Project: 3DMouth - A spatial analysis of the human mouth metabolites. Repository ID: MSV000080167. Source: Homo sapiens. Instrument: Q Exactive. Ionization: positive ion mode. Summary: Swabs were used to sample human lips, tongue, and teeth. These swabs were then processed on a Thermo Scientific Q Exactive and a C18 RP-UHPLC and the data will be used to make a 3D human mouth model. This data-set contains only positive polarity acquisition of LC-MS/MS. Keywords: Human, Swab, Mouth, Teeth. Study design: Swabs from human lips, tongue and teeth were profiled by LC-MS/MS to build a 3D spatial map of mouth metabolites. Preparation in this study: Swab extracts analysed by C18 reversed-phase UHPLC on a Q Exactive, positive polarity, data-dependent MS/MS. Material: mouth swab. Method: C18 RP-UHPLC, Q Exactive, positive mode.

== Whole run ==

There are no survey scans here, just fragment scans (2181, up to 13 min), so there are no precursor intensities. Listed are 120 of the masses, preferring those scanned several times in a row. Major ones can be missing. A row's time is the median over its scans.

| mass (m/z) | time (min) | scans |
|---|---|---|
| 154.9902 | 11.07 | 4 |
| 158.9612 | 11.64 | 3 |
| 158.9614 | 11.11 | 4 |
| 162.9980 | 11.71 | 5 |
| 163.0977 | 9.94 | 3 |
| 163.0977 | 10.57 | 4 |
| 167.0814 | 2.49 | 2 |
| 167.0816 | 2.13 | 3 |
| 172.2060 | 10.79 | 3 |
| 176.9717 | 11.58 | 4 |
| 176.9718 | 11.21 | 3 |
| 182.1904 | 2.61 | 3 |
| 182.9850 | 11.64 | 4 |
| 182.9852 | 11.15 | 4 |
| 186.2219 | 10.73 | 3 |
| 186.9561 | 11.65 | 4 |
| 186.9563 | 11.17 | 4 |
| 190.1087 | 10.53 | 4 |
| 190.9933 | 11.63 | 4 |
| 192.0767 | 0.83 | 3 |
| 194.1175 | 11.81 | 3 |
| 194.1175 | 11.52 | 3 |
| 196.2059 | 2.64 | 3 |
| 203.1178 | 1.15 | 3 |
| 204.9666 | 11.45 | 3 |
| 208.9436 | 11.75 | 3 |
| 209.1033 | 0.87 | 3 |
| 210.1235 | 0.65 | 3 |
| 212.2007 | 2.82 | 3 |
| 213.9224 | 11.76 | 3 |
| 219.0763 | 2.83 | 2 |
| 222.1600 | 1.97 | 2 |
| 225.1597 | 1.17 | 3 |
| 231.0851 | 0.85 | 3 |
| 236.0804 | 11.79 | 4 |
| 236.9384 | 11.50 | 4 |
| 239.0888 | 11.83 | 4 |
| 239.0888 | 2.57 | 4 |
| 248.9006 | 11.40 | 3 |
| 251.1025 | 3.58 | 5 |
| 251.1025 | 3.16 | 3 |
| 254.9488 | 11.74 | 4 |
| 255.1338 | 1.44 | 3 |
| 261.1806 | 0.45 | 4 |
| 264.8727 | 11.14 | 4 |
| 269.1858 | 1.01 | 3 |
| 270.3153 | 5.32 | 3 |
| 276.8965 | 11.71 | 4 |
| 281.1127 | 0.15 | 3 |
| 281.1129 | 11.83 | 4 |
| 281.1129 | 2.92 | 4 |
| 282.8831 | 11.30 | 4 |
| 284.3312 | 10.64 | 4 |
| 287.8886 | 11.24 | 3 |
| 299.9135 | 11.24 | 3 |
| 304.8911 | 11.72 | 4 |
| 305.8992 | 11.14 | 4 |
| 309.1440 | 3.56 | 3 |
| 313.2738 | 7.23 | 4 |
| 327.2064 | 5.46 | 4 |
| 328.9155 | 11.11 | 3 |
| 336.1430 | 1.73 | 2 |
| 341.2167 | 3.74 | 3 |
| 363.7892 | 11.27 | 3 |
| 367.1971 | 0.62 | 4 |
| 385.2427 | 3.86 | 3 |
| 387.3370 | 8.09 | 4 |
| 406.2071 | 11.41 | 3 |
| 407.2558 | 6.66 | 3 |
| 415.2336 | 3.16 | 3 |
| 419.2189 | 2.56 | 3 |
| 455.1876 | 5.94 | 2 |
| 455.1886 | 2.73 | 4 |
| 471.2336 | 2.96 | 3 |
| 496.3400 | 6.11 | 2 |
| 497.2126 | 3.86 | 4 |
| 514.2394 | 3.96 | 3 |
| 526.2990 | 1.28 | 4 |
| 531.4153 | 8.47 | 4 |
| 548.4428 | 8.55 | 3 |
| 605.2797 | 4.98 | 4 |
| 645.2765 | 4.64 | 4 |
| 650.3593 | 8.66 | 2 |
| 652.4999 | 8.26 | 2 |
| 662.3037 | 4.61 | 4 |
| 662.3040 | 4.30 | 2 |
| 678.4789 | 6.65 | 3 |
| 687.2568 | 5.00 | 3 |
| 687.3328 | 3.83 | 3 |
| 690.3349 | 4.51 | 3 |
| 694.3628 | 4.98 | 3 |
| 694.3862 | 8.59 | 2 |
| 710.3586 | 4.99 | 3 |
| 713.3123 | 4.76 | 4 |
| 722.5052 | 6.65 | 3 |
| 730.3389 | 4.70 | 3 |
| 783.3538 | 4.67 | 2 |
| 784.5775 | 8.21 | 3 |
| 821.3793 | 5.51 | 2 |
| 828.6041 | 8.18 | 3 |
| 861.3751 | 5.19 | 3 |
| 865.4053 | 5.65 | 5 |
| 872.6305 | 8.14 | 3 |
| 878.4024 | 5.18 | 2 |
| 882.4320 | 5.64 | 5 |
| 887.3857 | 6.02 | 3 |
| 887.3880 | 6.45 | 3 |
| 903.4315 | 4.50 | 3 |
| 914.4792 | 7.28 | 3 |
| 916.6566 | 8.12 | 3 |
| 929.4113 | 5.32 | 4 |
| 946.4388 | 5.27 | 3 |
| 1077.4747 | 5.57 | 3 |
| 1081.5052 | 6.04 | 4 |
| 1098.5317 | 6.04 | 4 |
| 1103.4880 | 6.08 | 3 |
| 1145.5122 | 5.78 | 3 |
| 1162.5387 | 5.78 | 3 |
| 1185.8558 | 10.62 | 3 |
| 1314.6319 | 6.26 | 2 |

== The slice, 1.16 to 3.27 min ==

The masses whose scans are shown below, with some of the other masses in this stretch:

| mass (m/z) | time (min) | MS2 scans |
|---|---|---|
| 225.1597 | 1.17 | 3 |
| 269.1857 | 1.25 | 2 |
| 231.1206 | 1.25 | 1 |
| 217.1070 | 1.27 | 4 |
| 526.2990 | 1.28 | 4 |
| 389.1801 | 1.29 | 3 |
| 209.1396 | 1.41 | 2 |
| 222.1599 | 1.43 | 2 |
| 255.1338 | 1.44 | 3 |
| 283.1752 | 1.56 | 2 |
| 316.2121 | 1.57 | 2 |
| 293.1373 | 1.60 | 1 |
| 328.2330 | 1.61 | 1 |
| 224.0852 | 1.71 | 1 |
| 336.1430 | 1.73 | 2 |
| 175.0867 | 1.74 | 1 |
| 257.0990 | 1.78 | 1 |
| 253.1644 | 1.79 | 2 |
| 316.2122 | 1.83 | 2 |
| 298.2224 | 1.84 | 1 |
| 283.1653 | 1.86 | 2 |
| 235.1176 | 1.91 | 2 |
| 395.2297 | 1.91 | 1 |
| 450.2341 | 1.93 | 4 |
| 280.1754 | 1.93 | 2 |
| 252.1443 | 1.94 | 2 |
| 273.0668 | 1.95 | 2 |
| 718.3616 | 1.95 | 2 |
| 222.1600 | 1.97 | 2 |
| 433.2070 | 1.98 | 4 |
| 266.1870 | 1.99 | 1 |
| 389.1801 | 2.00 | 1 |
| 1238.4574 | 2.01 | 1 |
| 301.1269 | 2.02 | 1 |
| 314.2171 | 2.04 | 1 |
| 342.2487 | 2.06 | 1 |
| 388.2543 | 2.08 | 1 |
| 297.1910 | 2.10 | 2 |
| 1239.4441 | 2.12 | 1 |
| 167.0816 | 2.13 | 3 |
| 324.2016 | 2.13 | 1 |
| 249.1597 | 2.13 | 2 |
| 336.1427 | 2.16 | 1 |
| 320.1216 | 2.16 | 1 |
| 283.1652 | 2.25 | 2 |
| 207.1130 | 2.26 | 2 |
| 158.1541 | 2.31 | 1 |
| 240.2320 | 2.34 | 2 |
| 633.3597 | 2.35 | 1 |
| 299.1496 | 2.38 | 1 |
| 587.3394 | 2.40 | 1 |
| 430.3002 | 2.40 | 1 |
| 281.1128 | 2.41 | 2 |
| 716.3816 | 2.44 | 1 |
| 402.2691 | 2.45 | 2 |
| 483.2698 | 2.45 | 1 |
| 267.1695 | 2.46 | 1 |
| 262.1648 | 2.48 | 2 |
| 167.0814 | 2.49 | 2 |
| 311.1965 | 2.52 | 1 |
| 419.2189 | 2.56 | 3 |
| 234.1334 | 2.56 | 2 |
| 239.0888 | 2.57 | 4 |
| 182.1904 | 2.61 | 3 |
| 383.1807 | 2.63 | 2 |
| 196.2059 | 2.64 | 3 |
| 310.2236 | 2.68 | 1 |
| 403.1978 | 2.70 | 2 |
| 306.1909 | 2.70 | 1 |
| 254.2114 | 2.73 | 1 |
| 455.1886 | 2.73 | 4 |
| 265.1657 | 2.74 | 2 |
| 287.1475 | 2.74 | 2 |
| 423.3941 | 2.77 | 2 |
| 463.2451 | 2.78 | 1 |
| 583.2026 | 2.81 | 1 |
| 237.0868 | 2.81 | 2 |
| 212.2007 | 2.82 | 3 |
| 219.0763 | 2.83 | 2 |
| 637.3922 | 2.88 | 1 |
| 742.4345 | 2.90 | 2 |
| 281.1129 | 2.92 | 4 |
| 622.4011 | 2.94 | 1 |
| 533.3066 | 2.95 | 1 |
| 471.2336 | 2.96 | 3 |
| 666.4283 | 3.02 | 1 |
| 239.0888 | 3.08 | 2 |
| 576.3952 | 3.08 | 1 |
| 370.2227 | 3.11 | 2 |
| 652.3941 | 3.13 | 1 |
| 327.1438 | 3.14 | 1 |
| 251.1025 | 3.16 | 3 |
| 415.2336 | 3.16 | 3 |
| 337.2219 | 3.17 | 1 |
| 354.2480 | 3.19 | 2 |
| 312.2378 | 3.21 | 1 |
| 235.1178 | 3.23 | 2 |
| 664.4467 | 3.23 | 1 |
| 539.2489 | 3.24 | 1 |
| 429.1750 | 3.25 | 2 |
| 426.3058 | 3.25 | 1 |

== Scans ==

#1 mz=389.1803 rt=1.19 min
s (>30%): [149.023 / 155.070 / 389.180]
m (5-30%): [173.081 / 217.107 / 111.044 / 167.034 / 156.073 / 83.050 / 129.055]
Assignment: Tentatively 1,4,7,14,17-pentaoxacyclotricosane-8,13,18,23-tetrone, O=C1CCCCC(=O)OCCOC(=O)CCCCC(=O)OCCOCCO1 (C18H28O9, [M+H]+). (p = 0.65).
Possible structures for C18H28O9 [M+H]+ (probability):
- 1,4,7,14,17-pentaoxacyclotricosane-8,13,18,23-tetrone, O=C1CCCCC(=O)OCCOC(=O)CCCCC(=O)OCCOCCO1 (0.65)
- something else (0.35)

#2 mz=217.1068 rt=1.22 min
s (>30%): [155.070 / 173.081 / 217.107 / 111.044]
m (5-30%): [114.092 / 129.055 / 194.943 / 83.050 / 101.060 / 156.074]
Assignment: Assigned product ions: 129.055 C6H9O3+, 111.044 C6H7O2+, 83.050 C5H7O+. Tentatively Lactone G (AA-DEG), O=C1CCCCC(=O)OCCOCCO1 (C10H16O5, [M+H]+). (p = 0.62).
Possible structures for C10H16O5 [M+H]+ (probability):
- Lactone G (AA-DEG), O=C1CCCCC(=O)OCCOCCO1 (0.62)
- something else (0.38)

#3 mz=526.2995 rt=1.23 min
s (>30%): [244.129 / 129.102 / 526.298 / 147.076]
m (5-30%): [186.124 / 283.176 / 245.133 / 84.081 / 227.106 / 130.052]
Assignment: Fragments: 244.129 C10H18N3O4+, 147.076 C5H11N2O3+, 129.102 C6H13N2O+. C23H40N7O7+; most likely C23H39N7O7 as [M+H]+. No structure assigned. (p = 0.97) Class: Polypeptides.

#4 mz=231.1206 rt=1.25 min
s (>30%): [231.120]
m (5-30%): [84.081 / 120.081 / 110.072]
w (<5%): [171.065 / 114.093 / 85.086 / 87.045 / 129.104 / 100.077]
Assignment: By mass alone: 120.081 C8H10N+, 84.081 C5H10N+.

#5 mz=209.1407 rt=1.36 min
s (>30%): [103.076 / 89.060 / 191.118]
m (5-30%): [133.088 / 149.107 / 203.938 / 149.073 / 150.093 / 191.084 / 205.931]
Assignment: By mass alone: 149.107 C9H13N2+, 89.060 C4H9O2+.

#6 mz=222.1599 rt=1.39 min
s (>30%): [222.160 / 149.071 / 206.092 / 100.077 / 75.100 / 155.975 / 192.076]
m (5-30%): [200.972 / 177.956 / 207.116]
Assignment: C12H20N3O+; most likely C12H19N3O as [M+H]+. No structure assigned. Much of the strong signal is not assigned to this ion.

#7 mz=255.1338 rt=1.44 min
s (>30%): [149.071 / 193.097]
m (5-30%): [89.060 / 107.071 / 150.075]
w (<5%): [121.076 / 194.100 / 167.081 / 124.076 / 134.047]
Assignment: [M+H]+ of C12H18N2O4; a weak lead is Cc1ccc(NC(=O)OCCOCCO)cc1N or something close to it. (p = 0.51). Class: Benzene and substituted derivatives.
Possible structures for C12H18N2O4 [M+H]+ (probability):
- Cc1ccc(NC(=O)OCCOCCO)cc1N (0.39)
- Cc1ccc(N)cc1NC(=O)OCCOCCO (0.21)
- Cc1c(N)cccc1NC(=O)OCCOCCO (0.15)
- something else (0.25)

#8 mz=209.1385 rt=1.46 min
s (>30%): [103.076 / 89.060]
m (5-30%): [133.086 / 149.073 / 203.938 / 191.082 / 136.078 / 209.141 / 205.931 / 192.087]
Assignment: Fragment formulas: 133.086 C6H13O3+, 103.076 C5H11O2+, 89.060 C4H9O2+. [M+H]+ of C9H20O5; a weak lead is COCCOCCOCCOCCO or something close to it. (p = 0.52).
Possible structures for C9H20O5 [M+H]+ (probability):
- COCCOCCOCCOCCO (0.34)
- something else (0.66)

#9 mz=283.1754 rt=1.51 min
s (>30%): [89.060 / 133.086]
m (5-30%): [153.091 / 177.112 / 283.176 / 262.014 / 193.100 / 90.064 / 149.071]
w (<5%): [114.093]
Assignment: Likely Hexaethylene glycol, OCCOCCOCCOCCOCCOCCO (C12H26O7, [M+H]+). (p = 0.81). Class: Organooxygen compounds.
Possible structures for C12H26O7 [M+H]+ (probability):
- Hexaethylene glycol, OCCOCCOCCOCCOCCOCCO (0.81)
- something else (0.19)

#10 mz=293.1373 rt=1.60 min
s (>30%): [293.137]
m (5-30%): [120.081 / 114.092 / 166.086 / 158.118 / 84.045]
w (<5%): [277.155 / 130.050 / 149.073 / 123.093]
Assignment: C15H18N4NaO+; most likely C15H18N4O as [M+Na]+. No structure assigned. This ion alone may not settle the call. (p = 0.72)

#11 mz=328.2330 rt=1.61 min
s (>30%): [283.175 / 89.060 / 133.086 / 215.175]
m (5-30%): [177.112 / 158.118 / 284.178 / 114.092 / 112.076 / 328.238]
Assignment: C14H34NO7+; most likely C14H30O7 as [M+NH4]+. No structure assigned. (p = 0.82). Class: Organooxygen compounds. A better scan would help confirm this.
Possible structures for C14H30O7 [M+NH4]+ (probability):
- CCOCCOCCOCCOCCOCCOCCO (0.31)
- CCC(O)COCCOCCOCCOCCOCCO (0.03)
- something else (0.66)

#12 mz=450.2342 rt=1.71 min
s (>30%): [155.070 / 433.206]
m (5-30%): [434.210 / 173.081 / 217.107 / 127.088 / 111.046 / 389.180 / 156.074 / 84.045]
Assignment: Fragments: 433.206 C20H33O10+, 389.180 C18H29O9+. Likely 1,4,7,14,17,20-hexaoxacyclohexacosane-8,13,21,26-tetrone, O=C1CCCCC(=O)OCCOCCOC(=O)CCCCC(=O)OCCOCCO1 (C20H32O10, [M+NH4]+). (p = 0.73).
Possible structures for C20H32O10 [M+NH4]+ (probability):
- 1,4,7,14,17,20-hexaoxacyclohexacosane-8,13,21,26-tetrone, O=C1CCCCC(=O)OCCOCCOC(=O)CCCCC(=O)OCCOCCO1 (0.73)
- something else (0.27)

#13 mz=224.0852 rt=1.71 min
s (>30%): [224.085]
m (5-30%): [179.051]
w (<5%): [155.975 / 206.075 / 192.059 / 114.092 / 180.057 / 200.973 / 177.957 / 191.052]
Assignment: Reads as calcium adduct ion (CaC8H21O2Cl+). (p = 0.52)

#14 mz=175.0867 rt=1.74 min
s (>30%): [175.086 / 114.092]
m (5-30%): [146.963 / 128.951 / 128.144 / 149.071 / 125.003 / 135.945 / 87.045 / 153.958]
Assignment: Ion formula probably C10H11N2O+. This spectrum alone may not be enough to confirm it.

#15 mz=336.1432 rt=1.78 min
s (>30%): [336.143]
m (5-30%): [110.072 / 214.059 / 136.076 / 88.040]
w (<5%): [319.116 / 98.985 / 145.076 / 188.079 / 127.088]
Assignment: Peaks explained: 214.059 C9H9N3NaO2+, 136.076 C8H10NO+, 110.072 C5H8N3+. Ion formula probably C16H19N5NaO2+. (p = 0.51)

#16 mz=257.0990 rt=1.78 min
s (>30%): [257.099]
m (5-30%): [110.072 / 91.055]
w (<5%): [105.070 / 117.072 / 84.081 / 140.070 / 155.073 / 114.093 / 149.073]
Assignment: By mass alone: 105.070 C8H9+, 91.055 C7H7+.

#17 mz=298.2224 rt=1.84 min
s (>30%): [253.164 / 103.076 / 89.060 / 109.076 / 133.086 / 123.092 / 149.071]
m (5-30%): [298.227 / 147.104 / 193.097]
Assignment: Ion formula probably C13H32NO6+. (p = 0.57)

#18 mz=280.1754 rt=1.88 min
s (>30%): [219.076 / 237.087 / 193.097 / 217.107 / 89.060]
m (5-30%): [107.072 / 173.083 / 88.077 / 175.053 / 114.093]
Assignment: Ion formula probably C12H26NO6+. A better scan would help confirm this. Much of the strong signal is not assigned to this ion.

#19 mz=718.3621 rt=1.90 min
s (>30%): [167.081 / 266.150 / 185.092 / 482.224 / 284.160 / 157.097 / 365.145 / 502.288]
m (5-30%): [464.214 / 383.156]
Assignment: Assigned ions: 284.160 C13H22N3O4+, 266.150 C13H20N3O3+, 185.092 C8H13N2O3+, 167.081 C8H11N2O2+. C30H52N7O13+; most likely C30H51N7O13 as [M+H]+. No structure assigned. (p = 0.74)

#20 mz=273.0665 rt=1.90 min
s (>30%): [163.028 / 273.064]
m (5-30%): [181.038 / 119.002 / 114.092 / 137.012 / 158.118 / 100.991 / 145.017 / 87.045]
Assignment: Unknown.

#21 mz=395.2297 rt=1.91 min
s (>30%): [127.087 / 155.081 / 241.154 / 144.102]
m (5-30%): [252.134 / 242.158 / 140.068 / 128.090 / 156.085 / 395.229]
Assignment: C19H31N4O5+; most likely C19H30N4O5 as [M+H]+. No structure assigned. (p = 0.99).
Possible structures for C19H30N4O5 [M+H]+ (probability):
- CCOC(=O)C1CCCN1C(=O)C1CCCN1C(=O)C1CCCN1C(=O)CN (in silico) (0.20)
- something else (0.80)

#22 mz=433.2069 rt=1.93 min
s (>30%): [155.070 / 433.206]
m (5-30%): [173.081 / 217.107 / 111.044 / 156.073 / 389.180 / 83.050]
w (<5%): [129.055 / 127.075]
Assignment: Tentatively 1,4,7,14,17,20-hexaoxacyclohexacosane-8,13,21,26-tetrone, O=C1CCCCC(=O)OCCOCCOC(=O)CCCCC(=O)OCCOCCO1 (C20H32O10, [M+H]+). (p = 0.67). Class: Carboxylic acids and derivatives.
Possible structures for C20H32O10 [M+H]+ (probability):
- 1,4,7,14,17,20-hexaoxacyclohexacosane-8,13,21,26-tetrone, O=C1CCCCC(=O)OCCOCCOC(=O)CCCCC(=O)OCCOCCO1 (0.67)
- something else (0.33)

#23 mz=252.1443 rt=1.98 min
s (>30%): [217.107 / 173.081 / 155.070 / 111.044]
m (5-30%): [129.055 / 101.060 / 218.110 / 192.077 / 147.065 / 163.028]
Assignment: [M+NH4]+ of C10H18O6; a weak lead is 6-[2-(2-hydroxyethoxy)ethoxy]-6-oxohexanoic acid, O=C(O)CCCCC(=O)OCCOCCO or something close to it. (p = 0.52).
Possible structures for C10H18O6 [M+NH4]+ (probability):
- 6-[2-(2-hydroxyethoxy)ethoxy]-6-oxohexanoic acid, O=C(O)CCCCC(=O)OCCOCCO (0.41)
- bis(2-hydroxyethyl) hexanedioate, O=C(CCCCC(=O)OCCO)OCCO (0.22)
- bis(2-hydroxyethyl) 3-methylpentanedioate, CC(CC(=O)OCCO)CC(=O)OCCO (0.04)
- something else (0.33)

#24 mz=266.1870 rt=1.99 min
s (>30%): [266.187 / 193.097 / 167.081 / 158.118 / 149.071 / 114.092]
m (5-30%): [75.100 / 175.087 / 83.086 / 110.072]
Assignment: The ion is C14H24N3O2+. A better scan would help confirm this. (p = 0.94)

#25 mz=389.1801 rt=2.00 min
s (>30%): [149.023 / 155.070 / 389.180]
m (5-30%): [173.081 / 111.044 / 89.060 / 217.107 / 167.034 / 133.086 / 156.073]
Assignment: Fragments: 149.023 C8H5O3+, 111.044 C6H7O2+. Tentatively 1,4,7,14,17-pentaoxacyclotricosane-8,13,18,23-tetrone, O=C1CCCCC(=O)OCCOC(=O)CCCCC(=O)OCCOCCO1 (C18H28O9, [M+H]+). (p = 0.64).
Possible structures for C18H28O9 [M+H]+ (probability):
- 1,4,7,14,17-pentaoxacyclotricosane-8,13,18,23-tetrone, O=C1CCCCC(=O)OCCOC(=O)CCCCC(=O)OCCOCCO1 (0.64)
- something else (0.36)

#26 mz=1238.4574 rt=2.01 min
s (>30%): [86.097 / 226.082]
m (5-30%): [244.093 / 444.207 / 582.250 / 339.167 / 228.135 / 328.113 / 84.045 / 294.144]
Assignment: By mass alone: 86.097 C5H12N+, 84.045 C4H6NO+.

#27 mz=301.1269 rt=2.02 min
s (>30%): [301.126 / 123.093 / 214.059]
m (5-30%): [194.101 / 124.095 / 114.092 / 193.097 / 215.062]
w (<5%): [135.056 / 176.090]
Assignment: The ion is C13H18N4NaO3+. This ion alone may not settle the call.

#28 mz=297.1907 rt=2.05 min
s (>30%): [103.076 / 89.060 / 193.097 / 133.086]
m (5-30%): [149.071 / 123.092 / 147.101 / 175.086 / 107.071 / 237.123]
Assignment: [M+H]+ of C13H28O7; a weak lead is hexaethylene glycol monomethyl ether, COCCOCCOCCOCCOCCOCCO or something close to it. (p = 0.52). Class: Organooxygen compounds.
Possible structures for C13H28O7 [M+H]+ (probability):
- hexaethylene glycol monomethyl ether, COCCOCCOCCOCCOCCOCCO (0.44)
- something else (0.56)

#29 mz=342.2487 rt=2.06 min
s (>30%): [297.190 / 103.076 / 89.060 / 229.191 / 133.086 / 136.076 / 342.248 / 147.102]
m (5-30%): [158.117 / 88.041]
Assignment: Ion formula probably C15H36NO7+. A better scan would help confirm this. (p = 0.80)

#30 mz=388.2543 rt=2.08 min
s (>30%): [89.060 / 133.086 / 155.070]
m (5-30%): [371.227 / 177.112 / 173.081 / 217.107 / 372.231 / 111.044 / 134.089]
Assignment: Tentatively Octaethylene glycol, OCCOCCOCCOCCOCCOCCOCCOCCO (C16H34O9, [M+NH4]+). (p = 0.54).
Possible structures for C16H34O9 [M+NH4]+ (probability):
- Octaethylene glycol, OCCOCCOCCOCCOCCOCCOCCOCCO (0.54)
- something else (0.46)

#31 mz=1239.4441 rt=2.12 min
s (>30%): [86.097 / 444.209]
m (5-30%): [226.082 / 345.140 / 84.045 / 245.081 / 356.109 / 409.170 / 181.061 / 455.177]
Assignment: By mass alone: 86.097 C5H12N+, 84.045 C4H6NO+.

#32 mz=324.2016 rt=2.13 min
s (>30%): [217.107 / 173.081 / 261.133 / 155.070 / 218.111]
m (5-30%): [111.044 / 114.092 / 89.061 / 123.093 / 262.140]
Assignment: C14H30NO7+; most likely C14H26O7 as [M+NH4]+. No structure assigned. (p = 0.96)

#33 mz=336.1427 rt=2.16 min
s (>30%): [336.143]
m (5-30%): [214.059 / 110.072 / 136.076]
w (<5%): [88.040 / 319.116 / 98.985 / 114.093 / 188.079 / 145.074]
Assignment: Ion formula probably C16H19N5NaO2+. (p = 0.51)

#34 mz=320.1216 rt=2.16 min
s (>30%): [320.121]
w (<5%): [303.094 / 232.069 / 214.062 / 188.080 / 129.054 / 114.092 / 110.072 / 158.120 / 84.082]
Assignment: C13H19N3NaO5+; most likely C13H19N3O5 as [M+Na]+. No structure assigned. (p = 0.73)

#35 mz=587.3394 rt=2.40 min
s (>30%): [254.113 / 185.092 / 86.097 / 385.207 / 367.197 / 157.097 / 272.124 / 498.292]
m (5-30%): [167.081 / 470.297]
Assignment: C26H47N6O9+; most likely C26H46N6O9 as [M+H]+. No structure assigned. (p = 0.97) Class: Polypeptides.

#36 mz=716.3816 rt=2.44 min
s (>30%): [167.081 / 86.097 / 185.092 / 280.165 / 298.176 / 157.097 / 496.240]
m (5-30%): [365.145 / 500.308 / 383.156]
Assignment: C31H54N7O12+; most likely C31H53N7O12 as [M+H]+. No structure assigned. (p = 0.96) Class: Polypeptides.

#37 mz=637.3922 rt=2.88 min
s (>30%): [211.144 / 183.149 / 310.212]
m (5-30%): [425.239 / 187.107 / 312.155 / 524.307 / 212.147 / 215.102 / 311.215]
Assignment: C31H53N6O8+; most likely C31H52N6O8 as [M+H]+. No structure assigned. (p = 0.96)

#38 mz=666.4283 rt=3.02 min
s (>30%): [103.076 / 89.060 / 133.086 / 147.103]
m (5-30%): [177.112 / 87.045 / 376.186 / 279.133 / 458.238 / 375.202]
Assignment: Assigned product ions: 177.112 C8H17O4+, 133.086 C6H13O3+, 103.076 C5H11O2+, 89.060 C4H9O2+, 87.045 C4H7O2+. C29H64NO15+; most likely C29H60O15 as [M+NH4]+. No structure assigned. (p = 0.99)

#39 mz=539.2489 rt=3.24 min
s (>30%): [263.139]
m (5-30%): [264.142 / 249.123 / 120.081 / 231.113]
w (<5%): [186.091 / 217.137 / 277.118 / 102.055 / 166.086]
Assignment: Assigned product ions: 263.139 C14H19N2O3+, 249.123 C13H17N2O3+, 231.113 C13H15N2O2+, 186.091 C12H12NO+, 120.081 C8H10N+. The ion is C28H35N4O7+. (p = 1.00)

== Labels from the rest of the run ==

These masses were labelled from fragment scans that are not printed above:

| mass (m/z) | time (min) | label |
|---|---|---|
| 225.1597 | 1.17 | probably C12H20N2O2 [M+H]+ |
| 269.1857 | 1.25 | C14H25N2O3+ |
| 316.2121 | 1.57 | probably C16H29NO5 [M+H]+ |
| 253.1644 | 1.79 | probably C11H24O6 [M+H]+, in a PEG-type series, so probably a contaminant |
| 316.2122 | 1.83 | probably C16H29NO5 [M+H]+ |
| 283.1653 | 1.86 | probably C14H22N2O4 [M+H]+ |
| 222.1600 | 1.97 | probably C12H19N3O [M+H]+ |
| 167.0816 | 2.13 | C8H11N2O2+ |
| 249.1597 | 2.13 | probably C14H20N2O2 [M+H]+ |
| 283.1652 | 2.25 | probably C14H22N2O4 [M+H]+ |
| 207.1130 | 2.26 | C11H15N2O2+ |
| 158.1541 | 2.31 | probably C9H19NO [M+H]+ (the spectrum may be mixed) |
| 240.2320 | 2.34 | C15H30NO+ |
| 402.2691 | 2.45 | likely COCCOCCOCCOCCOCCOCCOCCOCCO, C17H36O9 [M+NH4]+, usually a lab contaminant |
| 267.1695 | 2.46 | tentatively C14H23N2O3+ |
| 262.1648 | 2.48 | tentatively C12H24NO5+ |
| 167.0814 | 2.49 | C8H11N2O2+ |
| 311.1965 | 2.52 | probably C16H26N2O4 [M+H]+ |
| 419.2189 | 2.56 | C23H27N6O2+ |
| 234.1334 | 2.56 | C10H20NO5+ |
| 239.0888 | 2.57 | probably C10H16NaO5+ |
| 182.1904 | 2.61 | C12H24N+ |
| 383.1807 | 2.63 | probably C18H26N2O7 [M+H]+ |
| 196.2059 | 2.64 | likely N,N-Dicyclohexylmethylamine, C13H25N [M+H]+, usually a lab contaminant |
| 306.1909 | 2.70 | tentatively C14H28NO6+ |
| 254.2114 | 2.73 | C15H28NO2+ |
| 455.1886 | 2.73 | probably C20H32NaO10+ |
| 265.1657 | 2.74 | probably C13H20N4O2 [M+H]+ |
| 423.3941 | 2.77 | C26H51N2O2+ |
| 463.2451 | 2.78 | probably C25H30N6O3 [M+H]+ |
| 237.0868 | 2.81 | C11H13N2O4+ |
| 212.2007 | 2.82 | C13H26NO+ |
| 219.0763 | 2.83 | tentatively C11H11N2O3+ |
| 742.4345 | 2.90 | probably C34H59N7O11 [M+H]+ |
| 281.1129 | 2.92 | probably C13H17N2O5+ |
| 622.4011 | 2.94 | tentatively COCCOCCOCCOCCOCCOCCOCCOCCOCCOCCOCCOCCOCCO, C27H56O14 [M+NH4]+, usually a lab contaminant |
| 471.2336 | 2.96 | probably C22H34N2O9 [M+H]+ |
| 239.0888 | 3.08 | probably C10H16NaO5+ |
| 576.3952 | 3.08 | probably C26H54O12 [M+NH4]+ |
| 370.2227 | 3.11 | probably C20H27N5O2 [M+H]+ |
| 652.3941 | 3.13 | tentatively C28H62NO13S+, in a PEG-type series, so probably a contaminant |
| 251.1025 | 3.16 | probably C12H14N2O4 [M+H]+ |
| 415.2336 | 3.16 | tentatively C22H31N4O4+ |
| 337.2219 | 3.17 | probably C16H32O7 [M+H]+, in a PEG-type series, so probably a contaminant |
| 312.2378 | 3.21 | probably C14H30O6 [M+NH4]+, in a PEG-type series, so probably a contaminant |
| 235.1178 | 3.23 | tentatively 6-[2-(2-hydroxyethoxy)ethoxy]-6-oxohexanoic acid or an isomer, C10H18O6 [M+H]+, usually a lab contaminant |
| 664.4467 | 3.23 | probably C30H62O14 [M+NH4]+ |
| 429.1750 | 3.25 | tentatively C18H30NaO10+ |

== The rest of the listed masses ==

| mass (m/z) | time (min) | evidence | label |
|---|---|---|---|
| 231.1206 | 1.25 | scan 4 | unassigned |
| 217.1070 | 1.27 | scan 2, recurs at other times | tentatively Lactone G (AA-DEG), C10H16O5 [M+H]+, usually a lab contaminant (perhaps background, or a peak's tail) |
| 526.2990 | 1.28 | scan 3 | probably C23H39N7O7 [M+H]+ |
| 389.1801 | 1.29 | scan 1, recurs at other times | tentatively 1,4,7,14,17-pentaoxacyclotricosane-8,13,18,23-tetrone, C18H28O9 [M+H]+, usually a lab contaminant (perhaps background, or a peak's tail) |
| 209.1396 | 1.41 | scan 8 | tentatively COCCOCCOCCOCCO or an isomer, C9H20O5 [M+H]+, usually a lab contaminant |
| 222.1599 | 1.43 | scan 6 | probably C12H19N3O [M+H]+ (the spectrum may be mixed) |
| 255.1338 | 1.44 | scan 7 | tentatively Cc1ccc(NC(=O)OCCOCCO)cc1N or an isomer, C12H18N2O4 [M+H]+ |
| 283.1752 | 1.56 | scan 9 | likely Hexaethylene glycol, C12H26O7 [M+H]+, usually a lab contaminant |
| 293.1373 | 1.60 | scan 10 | probably C15H18N4O [M+Na]+ |
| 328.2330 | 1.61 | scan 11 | probably C14H30O7 [M+NH4]+ |
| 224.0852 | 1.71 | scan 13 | probably a calcium adduct ion |
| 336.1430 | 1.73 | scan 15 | tentatively C16H19N5NaO2+ |
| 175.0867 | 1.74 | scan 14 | tentatively C10H11N2O+ |
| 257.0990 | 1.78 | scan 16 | unassigned |
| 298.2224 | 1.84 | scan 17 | tentatively C13H32NO6+ |
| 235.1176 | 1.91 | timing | probably [M+H]+ of the molecule that gives 252.1443 (C10H18O6), usually a lab contaminant |
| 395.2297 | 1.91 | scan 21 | probably C19H30N4O5 [M+H]+ |
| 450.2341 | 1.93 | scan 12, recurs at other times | likely 1,4,7,14,17,20-hexaoxacyclohexacosane-8,13,21,26-tetrone, C20H32O10 [M+NH4]+, usually a lab contaminant (perhaps background, or a peak's tail) |
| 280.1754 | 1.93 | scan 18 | tentatively C12H26NO6+ (the spectrum may be mixed) |
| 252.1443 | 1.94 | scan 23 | tentatively 6-[2-(2-hydroxyethoxy)ethoxy]-6-oxohexanoic acid or an isomer, C10H18O6 [M+NH4]+, usually a lab contaminant |
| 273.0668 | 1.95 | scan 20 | unassigned |
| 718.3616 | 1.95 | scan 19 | probably C30H51N7O13 [M+H]+ |
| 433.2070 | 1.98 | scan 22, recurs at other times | tentatively 1,4,7,14,17,20-hexaoxacyclohexacosane-8,13,21,26-tetrone, C20H32O10 [M+H]+, usually a lab contaminant (perhaps background, or a peak's tail) |
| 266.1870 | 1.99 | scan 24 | probably C14H24N3O2+ |
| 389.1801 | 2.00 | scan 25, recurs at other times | tentatively 1,4,7,14,17-pentaoxacyclotricosane-8,13,18,23-tetrone, C18H28O9 [M+H]+, usually a lab contaminant (perhaps background, or a peak's tail) |
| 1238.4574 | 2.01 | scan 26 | unassigned |
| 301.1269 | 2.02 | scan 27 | probably C13H18N4NaO3+ |
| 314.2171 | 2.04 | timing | probably [M+NH4]+ of the molecule that gives 297.1910 (tentatively hexaethylene glycol monomethyl ether or an isomer), usually a lab contaminant |
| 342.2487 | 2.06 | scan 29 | tentatively C15H36NO7+ |
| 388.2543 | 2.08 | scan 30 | tentatively Octaethylene glycol, C16H34O9 [M+NH4]+, usually a lab contaminant |
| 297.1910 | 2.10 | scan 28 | tentatively hexaethylene glycol monomethyl ether or an isomer, C13H28O7 [M+H]+, usually a lab contaminant |
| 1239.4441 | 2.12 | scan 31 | unassigned |
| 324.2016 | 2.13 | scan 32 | probably C14H26O7 [M+NH4]+ |
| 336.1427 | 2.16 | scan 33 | tentatively C16H19N5NaO2+ |
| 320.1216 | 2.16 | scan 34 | probably C13H19N3O5 [M+Na]+ |
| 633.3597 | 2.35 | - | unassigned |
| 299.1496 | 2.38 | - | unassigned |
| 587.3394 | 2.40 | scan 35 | probably C26H46N6O9 [M+H]+ |
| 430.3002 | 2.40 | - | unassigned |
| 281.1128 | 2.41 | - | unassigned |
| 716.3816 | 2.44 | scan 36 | probably C31H53N7O12 [M+H]+ |
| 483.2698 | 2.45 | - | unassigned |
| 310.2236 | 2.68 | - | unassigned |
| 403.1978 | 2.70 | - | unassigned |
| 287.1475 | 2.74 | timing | probably [M+Na]+ of the molecule that gives 265.1657 (C13H20N4O2) |
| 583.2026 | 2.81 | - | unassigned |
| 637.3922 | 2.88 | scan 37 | probably C31H52N6O8 [M+H]+ |
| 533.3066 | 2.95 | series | likely a PEG-type polymer or detergent, in a series 44.026 Da apart in neutral mass |
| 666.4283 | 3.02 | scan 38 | probably C29H60O15 [M+NH4]+, in a PEG-type series, so probably a contaminant |
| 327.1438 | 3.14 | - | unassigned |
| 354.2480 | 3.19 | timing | probably [M+NH4]+ of the molecule that gives 337.2219 (C16H32O7), in a PEG-type series, so probably a contaminant |
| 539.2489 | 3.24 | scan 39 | C28H35N4O7+ |
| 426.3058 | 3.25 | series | likely a PEG-type polymer or detergent, in a series 44.026 Da apart in neutral mass |

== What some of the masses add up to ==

- At 1.94 min, 2 masses probably come from one molecule, tentatively 6-[2-(2-hydroxyethoxy)ethoxy]-6-oxohexanoic acid or an isomer (C10H18O6), usually a lab contaminant: 252.1443 [M+NH4]+ and 235.1176 [M+H]+.
- At 2.10 min, 2 masses probably come from one molecule, tentatively hexaethylene glycol monomethyl ether or an isomer (C13H28O7), usually a lab contaminant: 297.1910 [M+H]+ and 314.2171 [M+NH4]+.
- At 2.74 min, 2 masses probably come from one molecule, C13H20N4O2: 265.1657 [M+H]+ and 287.1475 [M+Na]+.
- At 3.17 min, 2 masses probably come from one molecule, C16H32O7, in a PEG-type series, so probably a contaminant: 337.2219 [M+H]+ and 354.2480 [M+NH4]+.